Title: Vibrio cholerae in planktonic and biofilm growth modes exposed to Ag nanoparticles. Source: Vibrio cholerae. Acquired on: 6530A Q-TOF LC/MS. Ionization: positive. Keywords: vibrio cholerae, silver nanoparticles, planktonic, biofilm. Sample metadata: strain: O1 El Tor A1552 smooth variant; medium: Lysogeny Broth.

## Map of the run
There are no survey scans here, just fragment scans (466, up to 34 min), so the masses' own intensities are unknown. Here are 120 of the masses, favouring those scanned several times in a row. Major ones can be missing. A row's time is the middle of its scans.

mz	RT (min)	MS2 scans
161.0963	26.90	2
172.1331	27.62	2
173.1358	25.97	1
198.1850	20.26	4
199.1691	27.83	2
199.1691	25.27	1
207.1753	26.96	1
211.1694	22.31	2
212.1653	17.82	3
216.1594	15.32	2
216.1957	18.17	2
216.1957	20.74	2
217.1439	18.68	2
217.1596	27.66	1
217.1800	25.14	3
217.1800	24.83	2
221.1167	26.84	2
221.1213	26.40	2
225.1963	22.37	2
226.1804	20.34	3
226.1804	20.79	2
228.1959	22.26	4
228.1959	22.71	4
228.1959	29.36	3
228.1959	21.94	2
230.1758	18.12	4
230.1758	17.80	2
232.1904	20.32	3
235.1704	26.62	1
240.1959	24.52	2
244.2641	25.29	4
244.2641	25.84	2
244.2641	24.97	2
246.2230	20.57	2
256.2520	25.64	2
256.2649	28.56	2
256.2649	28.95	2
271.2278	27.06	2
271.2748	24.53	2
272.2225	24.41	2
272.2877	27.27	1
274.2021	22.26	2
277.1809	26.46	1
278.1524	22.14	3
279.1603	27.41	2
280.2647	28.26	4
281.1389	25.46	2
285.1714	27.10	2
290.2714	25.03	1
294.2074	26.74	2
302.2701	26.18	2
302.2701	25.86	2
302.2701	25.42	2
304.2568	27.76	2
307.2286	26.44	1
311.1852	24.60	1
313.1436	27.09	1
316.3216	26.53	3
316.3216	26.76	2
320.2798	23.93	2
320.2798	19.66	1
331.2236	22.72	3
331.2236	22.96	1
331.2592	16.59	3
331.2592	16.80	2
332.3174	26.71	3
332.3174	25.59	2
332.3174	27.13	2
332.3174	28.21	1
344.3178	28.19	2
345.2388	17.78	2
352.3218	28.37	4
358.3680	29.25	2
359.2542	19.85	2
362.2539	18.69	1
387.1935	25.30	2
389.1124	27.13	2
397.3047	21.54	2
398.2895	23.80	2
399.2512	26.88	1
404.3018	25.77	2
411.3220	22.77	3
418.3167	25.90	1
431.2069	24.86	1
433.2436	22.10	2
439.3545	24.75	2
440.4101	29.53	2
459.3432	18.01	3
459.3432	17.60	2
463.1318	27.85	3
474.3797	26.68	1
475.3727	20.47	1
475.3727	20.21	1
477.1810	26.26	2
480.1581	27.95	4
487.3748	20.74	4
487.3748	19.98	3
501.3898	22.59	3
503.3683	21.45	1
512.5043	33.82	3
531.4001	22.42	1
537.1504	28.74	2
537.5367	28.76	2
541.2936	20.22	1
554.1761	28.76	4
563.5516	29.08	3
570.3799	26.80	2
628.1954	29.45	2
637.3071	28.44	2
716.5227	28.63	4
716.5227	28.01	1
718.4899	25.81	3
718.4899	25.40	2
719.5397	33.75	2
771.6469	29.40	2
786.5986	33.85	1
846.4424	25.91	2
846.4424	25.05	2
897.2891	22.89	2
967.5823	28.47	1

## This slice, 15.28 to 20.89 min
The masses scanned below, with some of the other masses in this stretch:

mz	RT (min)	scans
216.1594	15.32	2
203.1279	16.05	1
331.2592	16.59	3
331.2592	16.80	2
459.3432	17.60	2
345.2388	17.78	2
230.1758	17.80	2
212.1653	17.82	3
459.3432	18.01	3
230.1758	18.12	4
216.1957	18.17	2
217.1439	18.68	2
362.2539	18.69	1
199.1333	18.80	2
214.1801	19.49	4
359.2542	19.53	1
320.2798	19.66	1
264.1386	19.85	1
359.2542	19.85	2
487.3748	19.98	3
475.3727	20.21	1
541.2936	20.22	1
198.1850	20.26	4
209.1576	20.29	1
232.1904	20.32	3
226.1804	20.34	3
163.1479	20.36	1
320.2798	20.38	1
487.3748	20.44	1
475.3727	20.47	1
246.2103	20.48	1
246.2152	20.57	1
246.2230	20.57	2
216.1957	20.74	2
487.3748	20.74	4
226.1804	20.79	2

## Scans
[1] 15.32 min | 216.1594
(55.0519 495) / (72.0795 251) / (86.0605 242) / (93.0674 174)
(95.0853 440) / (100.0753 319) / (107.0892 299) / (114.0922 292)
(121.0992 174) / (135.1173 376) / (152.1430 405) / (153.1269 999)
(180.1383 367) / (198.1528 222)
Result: The ion is C11H22NO3+.
Peaks: m/z 72.0795 C4H10N+ (loss of C7H12O3); m/z 86.0605 C4H8NO+ (loss of C7H14O2); m/z 95.0853 C7H11+ (loss of C4H11NO3); m/z 100.0753 C5H10NO+ (loss of C6H12O2); m/z 114.0922 C6H12NO+ (loss of C5H10O2); m/z 135.1173 C10H15+; m/z 152.1430 C10H18N+ (loss of CH2O2 + H2O); m/z 153.1269 C10H17O+ (loss of CH5NO2); m/z 180.1383 C11H18NO+ (loss of 2 H2O)

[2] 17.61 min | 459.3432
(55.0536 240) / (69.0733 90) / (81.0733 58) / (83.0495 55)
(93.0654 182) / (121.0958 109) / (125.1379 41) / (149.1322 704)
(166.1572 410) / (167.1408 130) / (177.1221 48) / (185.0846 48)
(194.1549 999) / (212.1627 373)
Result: The ion is C24H47N2O6+. Likely class: Fatty Acyls. Another ion of the same compound would help confirm this.
Peaks: m/z 55.0536 C4H7+; m/z 83.0495 C5H7O+; m/z 93.0654 C2H9N2O2+; m/z 121.0958 C4H13N2O2+; m/z 149.1322 C11H17+; m/z 166.1572 C11H20N+; m/z 177.1221 C7H17N2O3+; m/z 194.1549 C12H20NO+; m/z 212.1627 C12H22NO2+

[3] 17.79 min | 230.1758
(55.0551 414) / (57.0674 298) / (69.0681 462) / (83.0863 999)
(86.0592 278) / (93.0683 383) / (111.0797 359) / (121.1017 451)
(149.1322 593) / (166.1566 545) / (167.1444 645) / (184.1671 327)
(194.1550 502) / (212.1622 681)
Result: The ion is C12H24NO3+.
Peaks: m/z 55.0551 C4H7+ (loss of C8H17NO3); m/z 83.0863 C6H11+ (loss of C6H13NO3); m/z 86.0592 C4H8NO+ (loss of C8H16O2); m/z 93.0683 C7H9+; m/z 111.0797 C7H11O+ (loss of C5H13NO2); m/z 121.1017 C9H13+; m/z 149.1322 C11H17+; m/z 194.1550 C12H20NO+ (loss of 2 H2O); m/z 212.1622 C12H22NO2+ (loss of H2O)

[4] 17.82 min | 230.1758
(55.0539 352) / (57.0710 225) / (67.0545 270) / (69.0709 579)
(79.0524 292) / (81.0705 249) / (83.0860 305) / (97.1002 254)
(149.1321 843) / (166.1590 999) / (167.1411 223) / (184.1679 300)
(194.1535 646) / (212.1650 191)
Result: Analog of Dodecanedioic acid (O=C(O)CCCCCCCCCCC(=O)O); mass difference -0.9840, +HN -O. Likely C12H23NO3, observed as [M+H]+. Suggests O replaced by NH (such as acid to amide). The link is tentative.
Peaks: m/z 55.0539 C4H7+ (loss of C8H17NO3); m/z 57.0710 C4H9+ (loss of C8H15NO3); m/z 67.0545 C5H7+ (loss of C7H17NO3); m/z 69.0709 C5H9+ (loss of C7H15NO3); m/z 81.0705 C6H9+ (loss of C6H15NO3); m/z 83.0860 C6H11+ (loss of C6H13NO3); m/z 97.1002 C7H13+ (loss of C5H11NO3); m/z 149.1321 C11H17+; m/z 166.1590 C11H20N+ (loss of CH2O2 + H2O); m/z 184.1679 C11H22NO+ (loss of CH2O2); m/z 194.1535 C12H20NO+ (loss of 2 H2O); m/z 212.1650 C12H22NO2+ (loss of H2O)

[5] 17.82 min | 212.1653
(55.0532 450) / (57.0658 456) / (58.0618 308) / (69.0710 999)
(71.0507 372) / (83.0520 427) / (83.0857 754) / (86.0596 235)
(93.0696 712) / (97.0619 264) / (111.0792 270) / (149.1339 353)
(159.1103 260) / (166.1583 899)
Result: Comes out with scan 4, and the two masses fit one molecule, C12H23NO3, as [M+H]+ there and [M+H-H2O]+ here. So this ion is probably C12H22NO2+.
Peaks: m/z 55.0532 C4H7+ (loss of C8H15NO2); m/z 69.0710 C5H9+ (loss of C7H13NO2); m/z 83.0857 C6H11+ (loss of C6H11NO2); m/z 86.0596 C4H8NO+ (loss of C8H14O); m/z 93.0696 C7H9+ (loss of C5H13NO2); m/z 111.0792 C7H11O+ (loss of C5H11NO); m/z 166.1583 C11H20N+ (loss of CH2O2)

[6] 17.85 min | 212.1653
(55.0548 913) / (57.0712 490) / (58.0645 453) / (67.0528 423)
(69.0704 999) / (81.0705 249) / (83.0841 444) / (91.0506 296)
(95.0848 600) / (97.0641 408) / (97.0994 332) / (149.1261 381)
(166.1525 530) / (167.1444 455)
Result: Appears at about the same time as scan 4, and the two masses fit one molecule, C12H23NO3, as [M+H]+ there and [M+H-H2O]+ here. The ion is then C12H22NO2+.
Peaks: m/z 55.0548 C4H7+ (loss of C8H15NO2); m/z 58.0645 C3H8N+ (loss of C9H14O2); m/z 67.0528 C5H7+ (loss of C7H15NO2); m/z 69.0704 C5H9+ (loss of C7H13NO2); m/z 81.0705 C6H9+ (loss of C6H13NO2); m/z 83.0841 C6H11+ (loss of C6H11NO2); m/z 95.0848 C7H11+ (loss of C5H11NO2); m/z 97.0641 C6H9O+ (loss of C6H13NO)

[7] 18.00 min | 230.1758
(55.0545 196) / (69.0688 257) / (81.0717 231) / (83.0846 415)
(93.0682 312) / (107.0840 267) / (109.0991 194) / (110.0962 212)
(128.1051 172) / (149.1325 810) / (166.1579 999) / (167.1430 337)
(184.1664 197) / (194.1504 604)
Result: C12H24NO3+; most likely C12H23NO3 as [M+H]+. No structure assigned.
Ranked candidates for C12H23NO3 [M+H]+: 12-amino-12-oxododecanoic acid, NC(=O)CCCCCCCCCCC(=O)O (in silico): 20%; none of these: 80%
Peaks: m/z 55.0545 C4H7+ (loss of C8H17NO3); m/z 69.0688 C5H9+ (loss of C7H15NO3); m/z 83.0846 C6H11+ (loss of C6H13NO3); m/z 93.0682 C7H9+; m/z 107.0840 C8H11+; m/z 110.0962 C7H12N+ (loss of C5H12O3); m/z 149.1325 C11H17+; m/z 166.1579 C11H20N+ (loss of CH2O2 + H2O); m/z 167.1430 C11H19O+ (loss of CH5NO2)

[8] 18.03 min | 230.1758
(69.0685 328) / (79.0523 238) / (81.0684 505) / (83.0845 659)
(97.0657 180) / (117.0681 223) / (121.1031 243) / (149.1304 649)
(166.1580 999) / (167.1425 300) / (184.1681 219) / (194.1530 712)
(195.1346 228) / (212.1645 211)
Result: C12H24NO3+; most likely C12H23NO3 as [M+H]+. No structure assigned.
Ranked candidates for C12H23NO3 [M+H]+: 12-amino-12-oxododecanoic acid, NC(=O)CCCCCCCCCCC(=O)O (in silico): 20%; none of these: 80%
Peaks: m/z 69.0685 C5H9+ (loss of C7H15NO3); m/z 81.0684 C6H9+ (loss of C6H15NO3); m/z 83.0845 C6H11+ (loss of C6H13NO3); m/z 97.0657 C6H9O+ (loss of C6H15NO2); m/z 166.1580 C11H20N+ (loss of CH2O2 + H2O); m/z 167.1425 C11H19O+ (loss of CH5NO2); m/z 184.1681 C11H22NO+ (loss of CH2O2); m/z 194.1530 C12H20NO+ (loss of 2 H2O); m/z 212.1645 C12H22NO2+ (loss of H2O)

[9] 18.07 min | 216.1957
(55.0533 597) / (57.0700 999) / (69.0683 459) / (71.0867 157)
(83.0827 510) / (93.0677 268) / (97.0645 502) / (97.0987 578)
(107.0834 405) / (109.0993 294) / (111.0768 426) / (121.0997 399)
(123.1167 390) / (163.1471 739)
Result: The ion is C12H26NO2+.
Peaks: m/z 55.0533 C4H7+ (loss of C8H19NO2); m/z 57.0700 C4H9+ (loss of C8H17NO2); m/z 69.0683 C5H9+ (loss of C7H17NO2); m/z 71.0867 C5H11+ (loss of C7H15NO2); m/z 97.0645 C6H9O+; m/z 121.0997 C9H13+; m/z 123.1167 C9H15+; m/z 163.1471 C12H19+ (loss of 2 H2O + NH3)

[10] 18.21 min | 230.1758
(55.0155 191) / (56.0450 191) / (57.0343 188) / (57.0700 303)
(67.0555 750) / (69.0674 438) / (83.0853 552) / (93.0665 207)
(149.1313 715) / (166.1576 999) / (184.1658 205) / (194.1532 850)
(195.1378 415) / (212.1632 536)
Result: C12H24NO3+; most likely C12H23NO3 as [M+H]+. No structure assigned.
Ranked candidates for C12H23NO3 [M+H]+: 12-amino-12-oxododecanoic acid, NC(=O)CCCCCCCCCCC(=O)O (in silico): 20%; none of these: 80%
Peaks: m/z 57.0343 C3H5O+ (loss of C9H19NO2); m/z 57.0700 C4H9+ (loss of C8H15NO3); m/z 67.0555 C5H7+ (loss of C7H17NO3); m/z 83.0853 C6H11+ (loss of C6H13NO3); m/z 149.1313 C11H17+; m/z 166.1576 C11H20N+ (loss of CH2O2 + H2O); m/z 194.1532 C12H20NO+ (loss of 2 H2O); m/z 195.1378 C12H19O2+ (loss of H2O + NH3); m/z 212.1632 C12H22NO2+ (loss of H2O)

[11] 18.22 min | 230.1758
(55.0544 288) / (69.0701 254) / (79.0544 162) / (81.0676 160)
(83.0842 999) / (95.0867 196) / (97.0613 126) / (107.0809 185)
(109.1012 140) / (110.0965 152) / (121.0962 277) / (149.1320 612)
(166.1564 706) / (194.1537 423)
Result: C12H24NO3+; most likely C12H23NO3 as [M+H]+. No structure assigned.
Ranked candidates for C12H23NO3 [M+H]+: 12-amino-12-oxododecanoic acid, NC(=O)CCCCCCCCCCC(=O)O (in silico): 20%; none of these: 80%
Peaks: m/z 55.0544 C4H7+ (loss of C8H17NO3); m/z 69.0701 C5H9+ (loss of C7H15NO3); m/z 79.0544 C6H7+; m/z 83.0842 C6H11+ (loss of C6H13NO3); m/z 95.0867 C7H11+ (loss of C5H13NO3); m/z 109.1012 C8H13+ (loss of C4H11NO3); m/z 110.0965 C7H12N+ (loss of C5H12O3); m/z 149.1320 C11H17+; m/z 194.1537 C12H20NO+ (loss of 2 H2O)

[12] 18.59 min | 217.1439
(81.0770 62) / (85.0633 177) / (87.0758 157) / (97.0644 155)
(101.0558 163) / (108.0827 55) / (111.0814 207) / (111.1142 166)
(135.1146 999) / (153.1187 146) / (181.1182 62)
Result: C11H21O4+; most likely C11H20O4 as [M+H]+. No structure assigned. Some main peaks are unassigned, so the spectrum may be mixed.

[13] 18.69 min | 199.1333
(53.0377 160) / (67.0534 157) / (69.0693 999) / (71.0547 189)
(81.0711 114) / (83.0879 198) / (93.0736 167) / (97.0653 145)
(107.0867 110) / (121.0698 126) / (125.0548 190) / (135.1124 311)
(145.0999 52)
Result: Ion formula probably C11H19O3+.
Peaks: m/z 53.0377 C4H5+ (loss of C7H14O3); m/z 67.0534 C5H7+ (loss of C6H12O3); m/z 69.0693 C5H9+ (loss of C6H10O3); m/z 81.0711 C6H9+ (loss of C5H10O3); m/z 97.0653 C6H9O+ (loss of C5H10O2); m/z 107.0867 C8H11+ (loss of C3H8O3); m/z 145.0999 C11H13+ (loss of 3 H2O)

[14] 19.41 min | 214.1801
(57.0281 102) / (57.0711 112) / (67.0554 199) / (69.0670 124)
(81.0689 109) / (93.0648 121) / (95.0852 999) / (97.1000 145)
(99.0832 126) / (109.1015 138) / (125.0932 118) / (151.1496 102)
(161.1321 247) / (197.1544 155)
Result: The ion is C12H24NO2+.
Peaks: m/z 57.0711 C4H9+ (loss of C8H15NO2); m/z 67.0554 C5H7+ (loss of C7H17NO2); m/z 81.0689 C6H9+ (loss of C6H15NO2); m/z 95.0852 C7H11+ (loss of C5H13NO2); m/z 97.1000 C7H13+ (loss of C5H11NO2); m/z 109.1015 C8H13+ (loss of C4H11NO2); m/z 161.1321 C12H17+ (loss of 2 H2O + NH3); m/z 197.1544 C12H21O2+ (loss of NH3)

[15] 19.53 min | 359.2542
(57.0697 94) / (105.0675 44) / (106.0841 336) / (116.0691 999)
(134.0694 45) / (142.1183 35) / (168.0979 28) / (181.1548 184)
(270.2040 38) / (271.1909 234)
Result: Ion formula probably C18H35N2O5+. This scan alone may not settle the call.
Peaks: m/z 57.0697 C4H9+; m/z 116.0691 C5H10NO2+; m/z 271.1909 C15H27O4+ (loss of C3H8N2O)

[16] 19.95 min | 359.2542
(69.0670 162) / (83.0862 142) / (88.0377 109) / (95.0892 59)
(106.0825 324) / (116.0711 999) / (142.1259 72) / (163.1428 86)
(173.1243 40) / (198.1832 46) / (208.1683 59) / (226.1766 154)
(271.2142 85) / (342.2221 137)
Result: Ion formula probably C18H35N2O5+.
Peaks: m/z 83.0862 C6H11+; m/z 88.0377 C3H6NO2+; m/z 116.0711 C5H10NO2+; m/z 163.1428 C7H19N2O2+ (loss of C11H16O3); m/z 198.1832 C12H24NO+ (loss of C6H11NO4); m/z 208.1683 C13H22NO+ (loss of C5H13NO4)

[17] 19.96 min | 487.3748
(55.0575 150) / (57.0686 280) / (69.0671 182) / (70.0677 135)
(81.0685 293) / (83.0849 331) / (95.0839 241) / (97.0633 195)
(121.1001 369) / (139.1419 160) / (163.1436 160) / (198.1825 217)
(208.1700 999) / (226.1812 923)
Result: Ion formula probably C26H51N2O6+. This scan alone may not settle the call.
Peaks: m/z 57.0686 C4H9+; m/z 81.0685 C6H9+; m/z 83.0849 C6H11+; m/z 95.0839 C7H11+; m/z 97.0633 C6H9O+; m/z 121.1001 C9H13+; m/z 163.1436 C7H19N2O2+; m/z 208.1700 C13H22NO+; m/z 226.1812 C13H24NO2+

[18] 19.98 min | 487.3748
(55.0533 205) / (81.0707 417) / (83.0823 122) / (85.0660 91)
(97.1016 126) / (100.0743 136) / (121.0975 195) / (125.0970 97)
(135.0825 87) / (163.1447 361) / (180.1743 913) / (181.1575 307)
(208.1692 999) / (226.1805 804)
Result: Ion formula probably C26H51N2O6+.
Peaks: m/z 55.0533 C4H7+; m/z 81.0707 C6H9+; m/z 85.0660 C5H9O+; m/z 97.1016 C7H13+; m/z 100.0743 C5H10NO+; m/z 121.0975 C4H13N2O2+; m/z 125.0970 C8H13O+; m/z 163.1447 C7H19N2O2+; m/z 180.1743 C12H22N+; m/z 181.1575 C12H21O+; m/z 208.1692 C13H22NO+; m/z 226.1805 C13H24NO2+

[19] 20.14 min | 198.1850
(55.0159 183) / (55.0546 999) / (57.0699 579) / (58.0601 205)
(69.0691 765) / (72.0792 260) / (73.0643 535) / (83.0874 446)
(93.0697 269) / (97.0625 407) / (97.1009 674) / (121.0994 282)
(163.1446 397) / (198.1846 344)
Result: The ion is C12H24NO+.
Peaks: m/z 55.0546 C4H7+ (loss of C8H17NO); m/z 57.0699 C4H9+ (loss of C8H15NO); m/z 69.0691 C5H9+ (loss of C7H15NO); m/z 72.0792 C4H10N+ (loss of C8H14O); m/z 73.0643 C4H9O+ (loss of C8H15N); m/z 93.0697 C7H9+; m/z 97.1009 C7H13+ (loss of C5H11NO); m/z 198.1846 C12H24NO+ precursor

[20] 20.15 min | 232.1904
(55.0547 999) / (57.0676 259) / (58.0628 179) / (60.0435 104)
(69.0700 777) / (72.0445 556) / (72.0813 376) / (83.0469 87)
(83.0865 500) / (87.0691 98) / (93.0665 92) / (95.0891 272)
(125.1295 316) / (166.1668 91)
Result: Ion formula probably C12H26NO3+.
Peaks: m/z 55.0547 C4H7+ (loss of C8H19NO3); m/z 60.0435 C2H6NO+ (loss of C10H20O2); m/z 69.0700 C5H9+ (loss of C7H17NO3); m/z 72.0445 C3H6NO+ (loss of C9H20O2); m/z 72.0813 C4H10N+ (loss of C8H16O3); m/z 83.0865 C6H11+ (loss of C6H15NO3)

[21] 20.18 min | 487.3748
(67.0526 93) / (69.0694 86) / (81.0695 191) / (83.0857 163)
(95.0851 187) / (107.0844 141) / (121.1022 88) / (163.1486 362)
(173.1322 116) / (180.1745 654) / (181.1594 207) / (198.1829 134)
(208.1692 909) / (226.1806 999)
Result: Ion formula probably C26H51N2O6+.
Peaks: m/z 69.0694 C5H9+; m/z 81.0695 C6H9+; m/z 83.0857 C6H11+; m/z 95.0851 C7H11+; m/z 107.0844 C8H11+; m/z 121.1022 C9H13+; m/z 163.1486 C12H19+; m/z 173.1322 C13H17+; m/z 180.1745 C12H22N+; m/z 181.1594 C12H21O+; m/z 208.1692 C13H22NO+; m/z 226.1806 C13H24NO2+

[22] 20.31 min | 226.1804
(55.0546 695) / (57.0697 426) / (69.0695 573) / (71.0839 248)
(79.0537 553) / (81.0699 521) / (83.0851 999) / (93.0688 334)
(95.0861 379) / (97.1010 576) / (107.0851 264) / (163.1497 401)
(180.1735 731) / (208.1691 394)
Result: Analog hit: FA 13:1;O2 | [M+H-H2O]+ | delta -0.9840 | +HN -O. Ion formula C13H24NO2+. Most simply O replaced by NH (such as acid to amide), position undetermined. The scaffold is a hypothesis.
Peaks: m/z 55.0546 C4H7+ (loss of C9H17NO2); m/z 57.0697 C4H9+ (loss of C9H15NO2); m/z 69.0695 C5H9+ (loss of C8H15NO2); m/z 71.0839 C5H11+ (loss of C8H13NO2); m/z 79.0537 C6H7+ (loss of C7H17NO2); m/z 81.0699 C6H9+ (loss of C7H15NO2); m/z 83.0851 C6H11+ (loss of C7H13NO2); m/z 93.0688 C7H9+ (loss of C6H15NO2); m/z 95.0861 C7H11+ (loss of C6H13NO2); m/z 97.1010 C7H13+ (loss of C6H11NO2); m/z 107.0851 C8H11+ (loss of C5H13NO2); m/z 180.1735 C12H22N+ (loss of CH2O2)

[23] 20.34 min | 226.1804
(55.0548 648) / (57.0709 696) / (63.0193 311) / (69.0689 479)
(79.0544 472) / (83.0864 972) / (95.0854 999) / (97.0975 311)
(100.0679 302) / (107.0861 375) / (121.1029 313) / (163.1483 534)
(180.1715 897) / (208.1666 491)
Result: The ion is C13H24NO2+.
Peaks: m/z 55.0548 C4H7+ (loss of C9H17NO2); m/z 57.0709 C4H9+ (loss of C9H15NO2); m/z 69.0689 C5H9+ (loss of C8H15NO2); m/z 79.0544 C6H7+ (loss of C7H17NO2); m/z 83.0864 C6H11+ (loss of C7H13NO2); m/z 95.0854 C7H11+ (loss of C6H13NO2); m/z 107.0861 C8H11+ (loss of C5H13NO2); m/z 163.1483 C12H19+ (loss of CH5NO2)

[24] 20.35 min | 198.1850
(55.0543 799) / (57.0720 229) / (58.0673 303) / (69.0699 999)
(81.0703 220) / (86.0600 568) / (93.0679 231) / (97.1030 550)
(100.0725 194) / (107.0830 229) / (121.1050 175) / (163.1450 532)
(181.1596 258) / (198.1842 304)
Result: C12H24NO+; most likely C12H23NO as [M+H]+. No structure assigned. This scan alone may not settle the call.
Ranked candidates for C12H23NO [M+H]+: N-Octyl-2-pyrrolidone, CCCCCCCCN1CCCC1=O: 12%; Azacyclotridecan-2-one, O=C1CCCCCCCCCCCN1: 5%; none of these: 83%
Peaks: m/z 55.0543 C4H7+ (loss of C8H17NO); m/z 69.0699 C5H9+ (loss of C7H15NO); m/z 81.0703 C6H9+ (loss of C6H15NO); m/z 86.0600 C4H8NO+ (loss of C8H16); m/z 181.1596 C12H21O+ (loss of NH3); m/z 198.1842 C12H24NO+ precursor

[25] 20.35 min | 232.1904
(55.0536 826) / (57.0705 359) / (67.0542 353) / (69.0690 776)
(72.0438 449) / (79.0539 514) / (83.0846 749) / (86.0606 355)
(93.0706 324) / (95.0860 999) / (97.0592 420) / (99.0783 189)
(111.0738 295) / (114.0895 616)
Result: Ion formula probably C12H26NO3+.
Peaks: m/z 55.0536 C4H7+ (loss of C8H19NO3); m/z 57.0705 C4H9+ (loss of C8H17NO3); m/z 67.0542 C5H7+; m/z 69.0690 C5H9+ (loss of C7H17NO3); m/z 72.0438 C3H6NO+ (loss of C9H20O2); m/z 79.0539 C6H7+; m/z 83.0846 C6H11+ (loss of C6H15NO3); m/z 86.0606 C4H8NO+ (loss of C8H18O2); m/z 93.0706 C7H9+; m/z 95.0860 C7H11+

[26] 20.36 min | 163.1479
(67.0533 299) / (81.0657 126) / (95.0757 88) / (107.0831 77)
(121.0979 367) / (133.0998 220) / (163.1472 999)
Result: Ion formula probably C12H19+. May be an in-source fragment.

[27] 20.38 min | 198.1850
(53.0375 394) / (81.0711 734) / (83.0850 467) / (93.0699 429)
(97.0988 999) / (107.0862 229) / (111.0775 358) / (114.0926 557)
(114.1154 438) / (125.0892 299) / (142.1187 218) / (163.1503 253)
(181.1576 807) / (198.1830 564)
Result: C12H24NO+; most likely C12H23NO as [M+H]+. No structure assigned.
Peaks: m/z 53.0375 C4H5+ (loss of C8H19NO); m/z 81.0711 C6H9+ (loss of C6H15NO); m/z 83.0850 C6H11+ (loss of C6H13NO); m/z 93.0699 C7H9+; m/z 107.0862 C8H11+; m/z 181.1576 C12H21O+ (loss of NH3); m/z 198.1830 C12H24NO+ precursor

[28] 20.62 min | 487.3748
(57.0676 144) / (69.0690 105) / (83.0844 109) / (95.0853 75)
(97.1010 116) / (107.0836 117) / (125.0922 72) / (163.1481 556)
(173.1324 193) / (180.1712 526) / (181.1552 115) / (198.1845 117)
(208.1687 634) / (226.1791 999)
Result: Ion formula probably C26H51N2O6+.
Peaks: m/z 69.0690 C5H9+; m/z 83.0844 C6H11+; m/z 95.0853 C7H11+; m/z 97.1010 C7H13+; m/z 163.1481 C12H19+; m/z 173.1324 C13H17+; m/z 198.1845 C12H24NO+; m/z 208.1687 C13H22NO+; m/z 226.1791 C13H24NO2+

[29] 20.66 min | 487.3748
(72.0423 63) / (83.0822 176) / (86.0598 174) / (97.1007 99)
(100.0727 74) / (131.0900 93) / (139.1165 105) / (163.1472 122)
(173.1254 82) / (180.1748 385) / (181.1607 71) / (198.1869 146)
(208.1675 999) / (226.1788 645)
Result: Ion formula probably C26H51N2O6+.
Peaks: m/z 86.0598 C4H8NO+; m/z 97.1007 C7H13+; m/z 163.1472 C12H19+; m/z 180.1748 C12H22N+; m/z 208.1675 C13H22NO+; m/z 226.1788 C13H24NO2+

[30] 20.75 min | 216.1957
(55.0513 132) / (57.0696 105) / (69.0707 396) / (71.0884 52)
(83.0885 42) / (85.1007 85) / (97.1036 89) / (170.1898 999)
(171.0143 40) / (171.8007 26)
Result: C12H26NO2+; most likely C12H25NO2 as [M+H]+. No structure assigned. Likely class: Carboxylic acids and derivatives.
Ranked candidates for C12H25NO2 [M+H]+: 2-aminododecanoic acid, CCCCCCCCCCC(N)C(=O)O: 46%; CC(C)CCCCCCCC(N)C(=O)O (in silico): 8%; none of these: 46%
Peaks: m/z 57.0696 C4H9+ (loss of C8H17NO2); m/z 69.0707 C5H9+ (loss of C7H17NO2); m/z 85.1007 C6H13+ (loss of C6H13NO2); m/z 170.1898 C11H24N+ (loss of CH2O2)

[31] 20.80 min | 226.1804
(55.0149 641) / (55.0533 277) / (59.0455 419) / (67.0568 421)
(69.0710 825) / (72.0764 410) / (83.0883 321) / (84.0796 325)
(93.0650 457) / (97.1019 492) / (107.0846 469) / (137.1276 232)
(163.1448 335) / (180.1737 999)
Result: C13H24NO2+; most likely C13H23NO2 as [M+H]+. No structure assigned. Some main peaks are unassigned, so the spectrum may be mixed.

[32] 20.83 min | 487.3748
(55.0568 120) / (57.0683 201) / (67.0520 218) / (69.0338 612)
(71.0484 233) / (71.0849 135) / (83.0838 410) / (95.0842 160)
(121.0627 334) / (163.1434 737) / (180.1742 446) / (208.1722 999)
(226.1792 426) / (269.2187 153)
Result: Ion formula probably C26H51N2O6+. This scan alone may not settle the call.
Peaks: m/z 57.0683 C4H9+; m/z 69.0338 C4H5O+; m/z 71.0484 C4H7O+; m/z 71.0849 C5H11+; m/z 95.0842 C7H11+; m/z 163.1434 C7H19N2O2+; m/z 180.1742 C12H22N+; m/z 226.1792 C13H24NO2+

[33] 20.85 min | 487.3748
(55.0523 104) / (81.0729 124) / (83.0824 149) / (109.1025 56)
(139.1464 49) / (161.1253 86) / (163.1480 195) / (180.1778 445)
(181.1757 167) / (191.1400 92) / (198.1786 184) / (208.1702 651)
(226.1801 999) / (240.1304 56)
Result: Ion formula probably C26H51N2O6+.
Peaks: m/z 139.1464 C10H19+; m/z 163.1480 C12H19+; m/z 191.1400 C8H19N2O3+; m/z 208.1702 C13H22NO+; m/z 226.1801 C13H24NO2+

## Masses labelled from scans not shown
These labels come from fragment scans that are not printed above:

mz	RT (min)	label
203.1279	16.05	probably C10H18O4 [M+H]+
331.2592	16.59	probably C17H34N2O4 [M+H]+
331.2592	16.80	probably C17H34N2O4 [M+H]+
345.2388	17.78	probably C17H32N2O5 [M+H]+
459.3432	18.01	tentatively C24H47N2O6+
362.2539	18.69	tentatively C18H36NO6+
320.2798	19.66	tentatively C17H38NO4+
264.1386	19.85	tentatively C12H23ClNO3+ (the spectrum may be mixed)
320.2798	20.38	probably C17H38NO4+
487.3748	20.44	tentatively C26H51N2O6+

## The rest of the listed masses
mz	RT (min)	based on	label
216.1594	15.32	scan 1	C11H22NO3+
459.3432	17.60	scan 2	probably C24H47N2O6+
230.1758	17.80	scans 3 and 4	probably C12H23NO3 [M+H]+
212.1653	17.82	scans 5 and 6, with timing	probably [M+H-H2O]+ of the molecule that gives 230.1758 (C12H23NO3)
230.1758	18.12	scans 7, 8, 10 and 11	probably C12H23NO3 [M+H]+
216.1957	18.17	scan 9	C12H26NO2+
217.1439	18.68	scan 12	probably C11H20O4 [M+H]+ (the spectrum may be mixed)
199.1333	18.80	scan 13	tentatively C11H19O3+
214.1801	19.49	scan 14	C12H24NO2+
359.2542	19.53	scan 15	tentatively C18H35N2O5+
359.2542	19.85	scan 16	tentatively C18H35N2O5+
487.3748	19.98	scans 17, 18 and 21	tentatively C26H51N2O6+
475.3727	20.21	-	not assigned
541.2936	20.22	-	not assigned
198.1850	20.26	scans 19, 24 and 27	probably C12H23NO [M+H]+
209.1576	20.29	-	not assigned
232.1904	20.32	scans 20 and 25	tentatively C12H26NO3+
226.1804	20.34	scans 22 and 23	C13H24NO2+
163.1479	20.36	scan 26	tentatively C12H19+
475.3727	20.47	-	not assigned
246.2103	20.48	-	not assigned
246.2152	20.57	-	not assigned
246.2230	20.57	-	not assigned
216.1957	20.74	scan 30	probably C12H25NO2 [M+H]+
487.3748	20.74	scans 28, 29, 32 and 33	tentatively C26H51N2O6+
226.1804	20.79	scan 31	probably C13H23NO2 [M+H]+ (the spectrum may be mixed)

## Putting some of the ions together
- At 17.80 min, 2 masses probably come from one molecule, C12H23NO3: 230.1758 [M+H]+ and 212.1653 [M+H-H2O]+.